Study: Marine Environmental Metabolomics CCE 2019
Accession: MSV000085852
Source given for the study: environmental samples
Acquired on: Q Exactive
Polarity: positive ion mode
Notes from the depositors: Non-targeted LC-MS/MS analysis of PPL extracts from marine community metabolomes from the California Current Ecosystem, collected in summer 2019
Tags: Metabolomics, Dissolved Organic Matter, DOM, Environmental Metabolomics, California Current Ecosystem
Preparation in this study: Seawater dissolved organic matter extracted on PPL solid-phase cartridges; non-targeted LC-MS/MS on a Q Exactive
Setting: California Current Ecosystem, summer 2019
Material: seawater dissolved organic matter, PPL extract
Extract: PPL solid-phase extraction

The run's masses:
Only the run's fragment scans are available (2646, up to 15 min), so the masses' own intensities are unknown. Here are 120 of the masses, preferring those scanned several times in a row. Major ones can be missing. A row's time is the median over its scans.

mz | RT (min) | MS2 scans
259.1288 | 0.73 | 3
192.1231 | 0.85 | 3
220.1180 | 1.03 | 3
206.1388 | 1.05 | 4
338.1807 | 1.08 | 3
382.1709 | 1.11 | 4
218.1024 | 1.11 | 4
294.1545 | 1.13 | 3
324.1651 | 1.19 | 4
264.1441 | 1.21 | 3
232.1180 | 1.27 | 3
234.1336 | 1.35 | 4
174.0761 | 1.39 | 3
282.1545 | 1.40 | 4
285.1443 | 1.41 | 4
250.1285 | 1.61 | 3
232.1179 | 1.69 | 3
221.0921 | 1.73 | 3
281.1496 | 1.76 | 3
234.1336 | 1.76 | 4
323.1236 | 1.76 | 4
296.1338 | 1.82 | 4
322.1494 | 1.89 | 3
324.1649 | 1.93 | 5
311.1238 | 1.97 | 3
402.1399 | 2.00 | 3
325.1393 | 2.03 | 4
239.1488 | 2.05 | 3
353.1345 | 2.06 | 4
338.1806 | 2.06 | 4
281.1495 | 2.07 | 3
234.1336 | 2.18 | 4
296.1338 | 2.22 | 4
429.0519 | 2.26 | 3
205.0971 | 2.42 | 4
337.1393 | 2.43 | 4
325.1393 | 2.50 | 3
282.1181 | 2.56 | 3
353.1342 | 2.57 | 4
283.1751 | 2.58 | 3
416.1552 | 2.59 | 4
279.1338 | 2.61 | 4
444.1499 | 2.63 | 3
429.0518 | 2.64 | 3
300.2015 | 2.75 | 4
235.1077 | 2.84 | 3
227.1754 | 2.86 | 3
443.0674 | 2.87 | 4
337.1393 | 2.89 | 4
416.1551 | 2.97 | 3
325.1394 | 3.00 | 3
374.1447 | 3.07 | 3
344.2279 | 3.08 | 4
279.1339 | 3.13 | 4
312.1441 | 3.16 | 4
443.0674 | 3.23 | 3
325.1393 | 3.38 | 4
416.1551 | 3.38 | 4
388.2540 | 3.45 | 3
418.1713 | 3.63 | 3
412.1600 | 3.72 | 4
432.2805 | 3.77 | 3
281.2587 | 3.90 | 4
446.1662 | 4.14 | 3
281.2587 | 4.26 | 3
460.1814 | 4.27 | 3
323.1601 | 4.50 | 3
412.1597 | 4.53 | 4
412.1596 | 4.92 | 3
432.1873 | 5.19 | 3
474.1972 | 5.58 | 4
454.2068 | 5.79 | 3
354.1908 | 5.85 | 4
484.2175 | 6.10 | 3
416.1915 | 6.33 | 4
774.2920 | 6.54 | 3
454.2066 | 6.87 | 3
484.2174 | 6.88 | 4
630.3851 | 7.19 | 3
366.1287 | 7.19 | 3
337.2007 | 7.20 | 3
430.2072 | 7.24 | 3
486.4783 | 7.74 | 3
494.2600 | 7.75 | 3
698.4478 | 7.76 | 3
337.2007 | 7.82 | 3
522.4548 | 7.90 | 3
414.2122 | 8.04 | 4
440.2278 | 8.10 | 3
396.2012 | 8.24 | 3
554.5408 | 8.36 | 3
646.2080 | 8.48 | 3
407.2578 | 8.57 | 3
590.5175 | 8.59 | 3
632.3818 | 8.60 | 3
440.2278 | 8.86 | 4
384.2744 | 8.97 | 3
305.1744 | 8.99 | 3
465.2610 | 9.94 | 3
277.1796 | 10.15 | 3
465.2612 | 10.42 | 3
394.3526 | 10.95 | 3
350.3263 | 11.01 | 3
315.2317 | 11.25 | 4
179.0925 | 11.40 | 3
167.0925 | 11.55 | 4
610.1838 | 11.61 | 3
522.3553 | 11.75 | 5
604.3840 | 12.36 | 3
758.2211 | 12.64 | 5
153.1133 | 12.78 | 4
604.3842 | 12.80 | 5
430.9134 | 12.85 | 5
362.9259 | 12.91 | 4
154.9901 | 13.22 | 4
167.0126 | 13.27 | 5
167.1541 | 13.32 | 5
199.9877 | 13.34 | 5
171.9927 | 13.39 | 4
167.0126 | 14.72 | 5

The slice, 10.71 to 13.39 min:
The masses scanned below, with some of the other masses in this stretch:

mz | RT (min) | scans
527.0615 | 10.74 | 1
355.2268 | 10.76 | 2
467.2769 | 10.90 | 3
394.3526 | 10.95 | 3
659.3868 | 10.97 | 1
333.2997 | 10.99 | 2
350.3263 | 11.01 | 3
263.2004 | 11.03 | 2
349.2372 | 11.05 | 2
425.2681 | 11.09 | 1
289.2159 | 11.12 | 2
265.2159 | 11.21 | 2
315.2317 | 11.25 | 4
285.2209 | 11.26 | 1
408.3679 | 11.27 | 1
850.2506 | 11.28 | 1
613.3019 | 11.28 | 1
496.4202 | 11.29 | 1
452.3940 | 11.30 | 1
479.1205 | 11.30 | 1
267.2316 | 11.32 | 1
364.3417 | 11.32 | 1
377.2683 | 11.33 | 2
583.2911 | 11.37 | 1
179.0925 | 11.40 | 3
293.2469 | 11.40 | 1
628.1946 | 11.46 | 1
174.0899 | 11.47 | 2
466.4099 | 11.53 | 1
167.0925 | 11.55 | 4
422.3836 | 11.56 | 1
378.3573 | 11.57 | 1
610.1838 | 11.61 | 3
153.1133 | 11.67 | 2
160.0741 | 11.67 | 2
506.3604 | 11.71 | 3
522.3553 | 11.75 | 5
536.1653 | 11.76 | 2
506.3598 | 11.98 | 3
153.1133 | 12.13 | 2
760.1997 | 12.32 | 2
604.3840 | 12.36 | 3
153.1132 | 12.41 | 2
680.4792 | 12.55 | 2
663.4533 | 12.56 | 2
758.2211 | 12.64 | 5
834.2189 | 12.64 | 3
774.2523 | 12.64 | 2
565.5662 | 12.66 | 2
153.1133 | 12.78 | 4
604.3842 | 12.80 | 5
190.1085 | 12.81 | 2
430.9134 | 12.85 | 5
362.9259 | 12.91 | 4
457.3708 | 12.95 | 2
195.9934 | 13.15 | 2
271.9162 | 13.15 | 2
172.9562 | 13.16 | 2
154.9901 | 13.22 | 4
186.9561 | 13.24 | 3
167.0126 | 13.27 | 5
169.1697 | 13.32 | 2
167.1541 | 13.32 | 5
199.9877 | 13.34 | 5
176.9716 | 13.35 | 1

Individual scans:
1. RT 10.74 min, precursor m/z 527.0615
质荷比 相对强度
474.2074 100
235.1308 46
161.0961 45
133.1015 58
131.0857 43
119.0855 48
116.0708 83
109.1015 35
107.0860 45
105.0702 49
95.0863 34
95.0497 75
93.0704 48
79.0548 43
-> Fragments with one fitting formula: 161.0961 C11H13O+, 133.1015 C10H13+, 131.0857 C10H11+, 119.0855 C9H11+, 116.0708 C5H10NO2+, 109.1015 C8H13+, 107.0860 C8H11+, 105.0702 C8H9+, 95.0497 C6H7O+, 93.0704 C7H9+, 79.0548 C6H7+. No formula scored well. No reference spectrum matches.

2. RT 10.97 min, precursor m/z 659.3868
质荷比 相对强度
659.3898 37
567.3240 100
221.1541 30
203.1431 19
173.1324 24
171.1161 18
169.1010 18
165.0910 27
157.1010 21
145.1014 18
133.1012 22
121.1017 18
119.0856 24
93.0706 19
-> Fragments with one fitting formula: 173.1324 C13H17+, 157.1010 C12H13+, 145.1014 C11H13+, 133.1012 C10H13+, 121.1017 C9H13+, 119.0856 C9H11+, 93.0706 C7H9+. No formula scored well. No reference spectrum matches.

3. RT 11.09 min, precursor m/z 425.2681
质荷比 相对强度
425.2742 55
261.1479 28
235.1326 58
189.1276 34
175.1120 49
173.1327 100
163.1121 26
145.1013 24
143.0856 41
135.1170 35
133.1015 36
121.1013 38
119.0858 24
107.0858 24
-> Fragments with one fitting formula: 173.1327 C13H17+, 163.1121 C11H15O+, 145.1013 C11H13+, 143.0856 C11H11+, 135.1170 C10H15+, 133.1015 C10H13+, 121.1013 C9H13+, 119.0858 C9H11+, 107.0858 C8H11+. No formula scored well. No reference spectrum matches.

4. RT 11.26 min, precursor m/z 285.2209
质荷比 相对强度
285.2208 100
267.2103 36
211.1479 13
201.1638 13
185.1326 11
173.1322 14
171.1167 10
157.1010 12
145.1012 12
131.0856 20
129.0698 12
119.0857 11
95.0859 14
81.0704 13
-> Ion formula C20H29O+; adduct and structure open. Likely class: Fatty Acyls.
Peak formulas, by exact mass:
  m/z 81.0704 C6H9+
  m/z 95.0859 C7H11+
  m/z 119.0857 C9H11+
  m/z 129.0698 C10H9+
  m/z 131.0856 C10H11+
  m/z 145.1012 C11H13+
  m/z 157.1010 C12H13+
  m/z 171.1167 C13H15+
  m/z 173.1322 C13H17+
  m/z 185.1326 C14H17+
  m/z 201.1638 C15H21+ (C5H8O lost)
  m/z 211.1479 C16H19+ (C4H10O lost)
  m/z 285.2208 precursor

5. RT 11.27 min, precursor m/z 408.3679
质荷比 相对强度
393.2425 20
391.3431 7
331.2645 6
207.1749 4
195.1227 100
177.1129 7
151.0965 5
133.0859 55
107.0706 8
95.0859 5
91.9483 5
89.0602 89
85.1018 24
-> [M+NH4]+ of C22H46O5; a weak lead is 2-[2-[2-(2-tetradecoxyethoxy)ethoxy]ethoxy]ethanol, CCCCCCCCCCCCCCOCCOCCOCCOCCO or something close to it. Likely class: Organooxygen compounds.
Peak formulas, by exact mass:
  m/z 85.1018 C6H13+
  m/z 95.0859 C7H11+
  m/z 107.0706 C4H11O3+
  m/z 151.0965 C6H15O4+
  m/z 195.1227 C8H19O5+
  m/z 207.1749 C14H23O+
  m/z 391.3431 C22H47O5+ (NH3 lost)

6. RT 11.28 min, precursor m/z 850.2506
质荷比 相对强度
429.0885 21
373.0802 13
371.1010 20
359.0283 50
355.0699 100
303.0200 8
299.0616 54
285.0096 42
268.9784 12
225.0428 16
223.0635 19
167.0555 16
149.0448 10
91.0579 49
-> Likely siloxane background ion.

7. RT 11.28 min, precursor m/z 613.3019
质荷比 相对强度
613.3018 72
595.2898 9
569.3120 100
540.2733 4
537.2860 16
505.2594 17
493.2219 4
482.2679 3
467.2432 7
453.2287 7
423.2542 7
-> Likely formula C35H40N4O6 ([M+H]+, ion C35H41N4O6+).
Peak formulas, by exact mass:
  m/z 467.2432 C28H35O6+
  m/z 537.2860 C33H37N4O3+ (C2H4O3 lost)
  m/z 569.3120 C34H41N4O4+ (CO2 lost)
  m/z 613.3018 precursor

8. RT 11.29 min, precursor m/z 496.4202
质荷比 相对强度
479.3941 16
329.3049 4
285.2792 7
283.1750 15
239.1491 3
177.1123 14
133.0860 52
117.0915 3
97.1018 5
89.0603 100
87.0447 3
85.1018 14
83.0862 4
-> [M+NH4]+ of C26H54O7; a weak lead is 3,6,9,12,15,18-Hexaoxadotriacontan-1-ol, CCCCCCCCCCCCCCOCCOCCOCCOCCOCCOCCO or something close to it.
Peak formulas, by exact mass:
  m/z 83.0862 C6H11+
  m/z 85.1018 C6H13+
  m/z 97.1018 C7H13+
  m/z 283.1750 C12H27O7+
  m/z 479.3941 C26H55O7+ (NH3 lost)

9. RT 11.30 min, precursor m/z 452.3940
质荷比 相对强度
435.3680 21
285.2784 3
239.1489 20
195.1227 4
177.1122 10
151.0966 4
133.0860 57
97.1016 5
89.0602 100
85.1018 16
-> Likely CCCCCCCCCCCCCCOCCOCCOCCOCCOCCO or a close isomer (C24H50O6, [M+NH4]+).
Peak formulas, by exact mass:
  m/z 85.1018 C6H13+
  m/z 97.1016 C7H13+
  m/z 239.1489 C10H23O6+
  m/z 435.3680 C24H51O6+ (NH3 lost)

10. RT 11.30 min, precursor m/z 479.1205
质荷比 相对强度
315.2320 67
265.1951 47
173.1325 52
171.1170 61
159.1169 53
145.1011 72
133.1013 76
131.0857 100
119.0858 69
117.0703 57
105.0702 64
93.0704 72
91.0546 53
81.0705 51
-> Fragments with one fitting formula: 173.1325 C13H17+, 171.1170 C13H15+, 159.1169 C12H15+, 145.1011 C11H13+, 133.1013 C10H13+, 131.0857 C10H11+, 119.0858 C9H11+, 117.0703 C9H9+, 105.0702 C8H9+, 93.0704 C7H9+, 91.0546 C7H7+, 81.0705 C6H9+. Possible markers: 91.0546 (benzyl or tropylium). No formula scored well. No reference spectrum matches.

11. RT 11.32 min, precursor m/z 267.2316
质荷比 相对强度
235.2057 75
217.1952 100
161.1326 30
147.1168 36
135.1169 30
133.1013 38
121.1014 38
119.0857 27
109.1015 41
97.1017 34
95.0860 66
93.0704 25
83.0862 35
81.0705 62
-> Ion formula C17H31O2+; adduct and structure open.
Peak formulas, by exact mass:
  m/z 81.0705 C6H9+
  m/z 83.0862 C6H11+
  m/z 93.0704 C7H9+
  m/z 95.0860 C7H11+
  m/z 97.1017 C7H13+
  m/z 109.1015 C8H13+
  m/z 119.0857 C9H11+
  m/z 121.1014 C9H13+
  m/z 133.1013 C10H13+
  m/z 135.1169 C10H15+
  m/z 217.1952 C16H25+
  m/z 235.2057 C16H27O+ (CH4O lost)

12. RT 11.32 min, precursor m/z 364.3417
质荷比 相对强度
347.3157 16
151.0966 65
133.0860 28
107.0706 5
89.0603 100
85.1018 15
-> [M+NH4]+ of C20H42O4; a weak lead is 2-[2-(2-tetradecoxyethoxy)ethoxy]ethanol, CCCCCCCCCCCCCCOCCOCCOCCO or something close to it. Likely class: Organooxygen compounds.
Peak formulas, by exact mass:
  m/z 85.1018 C6H13+
  m/z 107.0706 C4H11O3+
  m/z 151.0966 C6H15O4+
  m/z 347.3157 C20H43O4+ (NH3 lost)

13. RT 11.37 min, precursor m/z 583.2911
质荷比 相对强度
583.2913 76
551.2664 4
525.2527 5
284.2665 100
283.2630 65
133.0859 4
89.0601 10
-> Best ion formula, uncertain: C34H39N4O5+. This ion alone may not settle the call.

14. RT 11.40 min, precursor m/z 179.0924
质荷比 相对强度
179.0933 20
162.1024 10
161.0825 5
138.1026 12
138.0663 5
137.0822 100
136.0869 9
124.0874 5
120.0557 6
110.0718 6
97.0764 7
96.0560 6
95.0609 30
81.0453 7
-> Likely formula C8H10N4O ([M+H]+, ion C8H11N4O+).
Peak formulas, by exact mass:
  m/z 81.0453 C4H5N2+ (C4H6N2O lost)
  m/z 95.0609 C5H7N2+ (C3H4N2O lost)
  m/z 96.0560 C4H6N3+ (C4H5NO lost)
  m/z 97.0764 C5H9N2+ (C3H2N2O lost)
  m/z 110.0718 C5H8N3+ (C3H3NO lost)
  m/z 120.0557 C6H6N3+ (C2H5NO lost)
  m/z 124.0874 C6H10N3+ (C2HNO lost)
  m/z 136.0869 C7H10N3+ (HNCO lost)
  m/z 137.0822 C6H9N4+ (C2H2O lost)
  m/z 138.0663 C6H8N3O+ (C2H3N lost)
  m/z 161.0825 C8H9N4+ (H2O lost)
  m/z 179.0933 precursor

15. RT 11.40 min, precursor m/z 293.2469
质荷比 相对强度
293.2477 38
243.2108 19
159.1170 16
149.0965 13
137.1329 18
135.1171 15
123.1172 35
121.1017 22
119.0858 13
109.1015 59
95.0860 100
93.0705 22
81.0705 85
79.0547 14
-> Tentatively the lipid FA 18:3 methyl ester (C19H32O2, [M+H]+).
Peak formulas, by exact mass:
  m/z 79.0547 C6H7+
  m/z 81.0705 C6H9+
  m/z 93.0705 C7H9+
  m/z 95.0860 C7H11+
  m/z 109.1015 C8H13+
  m/z 119.0858 C9H11+
  m/z 121.1017 C9H13+
  m/z 123.1172 C9H15+
  m/z 135.1171 C10H15+
  m/z 137.1329 C10H17+
  m/z 149.0965 C10H13O+
  m/z 159.1170 C12H15+
  m/z 243.2108 C18H27+
  m/z 293.2477 precursor

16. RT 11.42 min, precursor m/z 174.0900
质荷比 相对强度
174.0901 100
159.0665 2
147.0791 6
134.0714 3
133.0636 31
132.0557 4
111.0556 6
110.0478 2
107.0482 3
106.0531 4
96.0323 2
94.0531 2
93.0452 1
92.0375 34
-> Precursor loses HCN to 147.0791. Fragments with one fitting formula: 134.0714 C7H8N3+, 132.0557 C7H6N3+. No formula scored well. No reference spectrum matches.

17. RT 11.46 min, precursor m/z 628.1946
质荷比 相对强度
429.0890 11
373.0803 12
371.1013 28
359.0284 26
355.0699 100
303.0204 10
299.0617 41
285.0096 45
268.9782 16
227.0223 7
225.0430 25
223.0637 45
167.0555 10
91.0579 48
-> Likely siloxane background ion.

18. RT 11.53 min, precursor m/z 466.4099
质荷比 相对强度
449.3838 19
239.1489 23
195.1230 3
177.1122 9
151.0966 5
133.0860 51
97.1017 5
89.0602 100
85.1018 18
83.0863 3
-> [M+NH4]+ of C25H52O6; a weak lead is CCCCCCCCCCCCCCCOCCOCCOCCOCCOCCO or something close to it.
Peak formulas, by exact mass:
  m/z 85.1018 C6H13+
  m/z 97.1017 C7H13+
  m/z 151.0966 C6H15O4+
  m/z 239.1489 C10H23O6+
  m/z 449.3838 C25H53O6+ (NH3 lost)

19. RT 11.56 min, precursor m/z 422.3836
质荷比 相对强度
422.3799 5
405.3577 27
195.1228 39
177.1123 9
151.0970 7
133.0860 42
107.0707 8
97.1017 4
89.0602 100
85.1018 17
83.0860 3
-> [M+NH4]+ of C23H48O5; a weak lead is 2-[2-[2-(2-pentadecoxyethoxy)ethoxy]ethoxy]ethanol, CCCCCCCCCCCCCCCOCCOCCOCCOCCO or something close to it.
Peak formulas, by exact mass:
  m/z 85.1018 C6H13+
  m/z 107.0707 C4H11O3+
  m/z 151.0970 C6H15O4+
  m/z 195.1228 C8H19O5+
  m/z 405.3577 C23H49O5+ (NH3 lost)
  m/z 422.3799 precursor

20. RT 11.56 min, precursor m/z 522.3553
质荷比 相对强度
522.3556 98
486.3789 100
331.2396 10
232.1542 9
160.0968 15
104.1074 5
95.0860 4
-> Precursor loses HCl to 486.3789. Fragments with one fitting formula: 160.0968 C7H14NO3+, 104.1074 C5H14NO+. No formula scored well. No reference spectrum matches.

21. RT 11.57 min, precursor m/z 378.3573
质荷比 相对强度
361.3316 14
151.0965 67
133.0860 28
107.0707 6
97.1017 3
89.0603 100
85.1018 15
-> [M+NH4]+ of C21H44O4; a weak lead is 2-[2-(2-pentadecoxyethoxy)ethoxy]ethanol, CCCCCCCCCCCCCCCOCCOCCOCCO or something close to it.
Peak formulas, by exact mass:
  m/z 85.1018 C6H13+
  m/z 107.0707 C4H11O3+
  m/z 151.0965 C6H15O4+
  m/z 361.3316 C21H45O4+ (NH3 lost)

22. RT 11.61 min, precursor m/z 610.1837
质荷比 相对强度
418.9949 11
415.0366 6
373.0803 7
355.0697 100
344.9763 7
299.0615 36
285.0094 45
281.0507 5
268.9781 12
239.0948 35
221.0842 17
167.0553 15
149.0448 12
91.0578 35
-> Likely siloxane background ion.

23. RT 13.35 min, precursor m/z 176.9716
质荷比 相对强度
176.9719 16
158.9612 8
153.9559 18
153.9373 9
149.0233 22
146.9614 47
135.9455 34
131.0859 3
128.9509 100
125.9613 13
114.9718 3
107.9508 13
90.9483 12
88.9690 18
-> Likely inorganic or metal-containing ion.

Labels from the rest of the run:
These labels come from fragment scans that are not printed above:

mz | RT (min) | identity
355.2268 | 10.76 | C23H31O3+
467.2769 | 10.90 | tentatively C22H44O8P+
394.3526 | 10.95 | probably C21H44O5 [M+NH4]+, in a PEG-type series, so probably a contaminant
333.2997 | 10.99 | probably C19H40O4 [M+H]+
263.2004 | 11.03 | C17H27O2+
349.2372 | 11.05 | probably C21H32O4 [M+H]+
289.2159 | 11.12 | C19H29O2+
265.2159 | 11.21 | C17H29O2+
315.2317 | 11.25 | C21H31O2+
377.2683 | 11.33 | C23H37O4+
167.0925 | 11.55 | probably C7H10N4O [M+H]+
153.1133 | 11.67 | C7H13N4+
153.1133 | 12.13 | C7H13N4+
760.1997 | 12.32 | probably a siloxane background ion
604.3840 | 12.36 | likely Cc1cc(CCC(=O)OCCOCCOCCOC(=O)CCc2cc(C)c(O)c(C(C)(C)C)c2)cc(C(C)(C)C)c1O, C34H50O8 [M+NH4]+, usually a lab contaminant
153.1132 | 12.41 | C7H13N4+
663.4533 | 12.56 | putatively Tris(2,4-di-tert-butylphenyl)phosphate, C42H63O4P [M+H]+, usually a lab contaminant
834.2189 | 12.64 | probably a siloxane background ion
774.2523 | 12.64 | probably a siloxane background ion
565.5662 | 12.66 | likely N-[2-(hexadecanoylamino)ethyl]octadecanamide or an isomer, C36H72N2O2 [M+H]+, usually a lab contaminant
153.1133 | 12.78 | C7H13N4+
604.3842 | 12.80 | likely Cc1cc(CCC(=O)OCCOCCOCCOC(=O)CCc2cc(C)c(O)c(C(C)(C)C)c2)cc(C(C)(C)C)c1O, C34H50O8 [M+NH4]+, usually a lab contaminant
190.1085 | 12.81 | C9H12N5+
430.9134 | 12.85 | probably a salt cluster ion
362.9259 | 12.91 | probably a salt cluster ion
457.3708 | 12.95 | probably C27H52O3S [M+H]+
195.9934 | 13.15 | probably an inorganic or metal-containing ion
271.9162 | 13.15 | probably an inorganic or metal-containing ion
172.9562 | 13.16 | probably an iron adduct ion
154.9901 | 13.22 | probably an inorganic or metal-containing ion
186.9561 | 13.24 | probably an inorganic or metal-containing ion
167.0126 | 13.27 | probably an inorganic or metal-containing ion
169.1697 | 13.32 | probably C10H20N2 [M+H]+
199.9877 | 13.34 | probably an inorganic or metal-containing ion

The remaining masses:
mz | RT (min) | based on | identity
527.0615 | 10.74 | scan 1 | unknown
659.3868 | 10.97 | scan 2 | unknown
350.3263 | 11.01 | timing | probably [M+NH4]+ of the molecule that gives 333.2997 (C19H40O4)
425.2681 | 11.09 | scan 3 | unknown
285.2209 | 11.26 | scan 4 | C20H29O+
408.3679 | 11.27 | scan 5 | tentatively 2-[2-[2-(2-tetradecoxyethoxy)ethoxy]ethoxy]ethanol or an isomer, C22H46O5 [M+NH4]+, usually a lab contaminant
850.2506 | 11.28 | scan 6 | probably a siloxane background ion
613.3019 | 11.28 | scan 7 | probably C35H40N4O6 [M+H]+
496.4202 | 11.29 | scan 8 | tentatively 3,6,9,12,15,18-Hexaoxadotriacontan-1-ol or an isomer, C26H54O7 [M+NH4]+, usually a lab contaminant
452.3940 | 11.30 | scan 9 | likely CCCCCCCCCCCCCCOCCOCCOCCOCCOCCO or an isomer, C24H50O6 [M+NH4]+, usually a lab contaminant
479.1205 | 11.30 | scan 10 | unknown
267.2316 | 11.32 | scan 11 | C17H31O2+
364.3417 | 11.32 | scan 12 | tentatively 2-[2-(2-tetradecoxyethoxy)ethoxy]ethanol or an isomer, C20H42O4 [M+NH4]+, usually a lab contaminant
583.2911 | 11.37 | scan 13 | tentatively C34H39N4O5+
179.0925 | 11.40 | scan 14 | probably C8H10N4O [M+H]+
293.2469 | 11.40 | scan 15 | tentatively FA 18:3 methyl ester, C19H32O2 [M+H]+
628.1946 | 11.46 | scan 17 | probably a siloxane background ion
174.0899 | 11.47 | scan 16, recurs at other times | unknown (perhaps background, or a peak's tail)
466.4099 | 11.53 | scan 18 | tentatively CCCCCCCCCCCCCCCOCCOCCOCCOCCOCCO or an isomer, C25H52O6 [M+NH4]+, usually a lab contaminant
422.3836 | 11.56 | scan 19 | tentatively 2-[2-[2-(2-pentadecoxyethoxy)ethoxy]ethoxy]ethanol or an isomer, C23H48O5 [M+NH4]+, usually a lab contaminant
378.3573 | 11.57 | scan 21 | tentatively 2-[2-(2-pentadecoxyethoxy)ethoxy]ethanol or an isomer, C21H44O4 [M+NH4]+, usually a lab contaminant
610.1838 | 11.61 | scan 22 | probably a siloxane background ion
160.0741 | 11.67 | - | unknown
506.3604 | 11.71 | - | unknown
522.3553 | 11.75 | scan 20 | unknown
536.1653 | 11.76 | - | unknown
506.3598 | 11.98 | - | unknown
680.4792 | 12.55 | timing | probably [M+NH4]+ of the molecule that gives 663.4533 (putatively Tris(2,4-di-tert-butylphenyl)phosphate), usually a lab contaminant
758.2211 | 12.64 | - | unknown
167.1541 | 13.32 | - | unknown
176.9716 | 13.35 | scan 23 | probably an inorganic or metal-containing ion

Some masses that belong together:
- At 10.99 min, 2 masses probably come from one molecule, C19H40O4: 333.2997 [M+H]+ and 350.3263 [M+NH4]+.
- At 12.56 min, 2 masses probably come from one molecule, putatively Tris(2,4-di-tert-butylphenyl)phosphate (C42H63O4P), usually a lab contaminant: 663.4533 [M+H]+ and 680.4792 [M+NH4]+.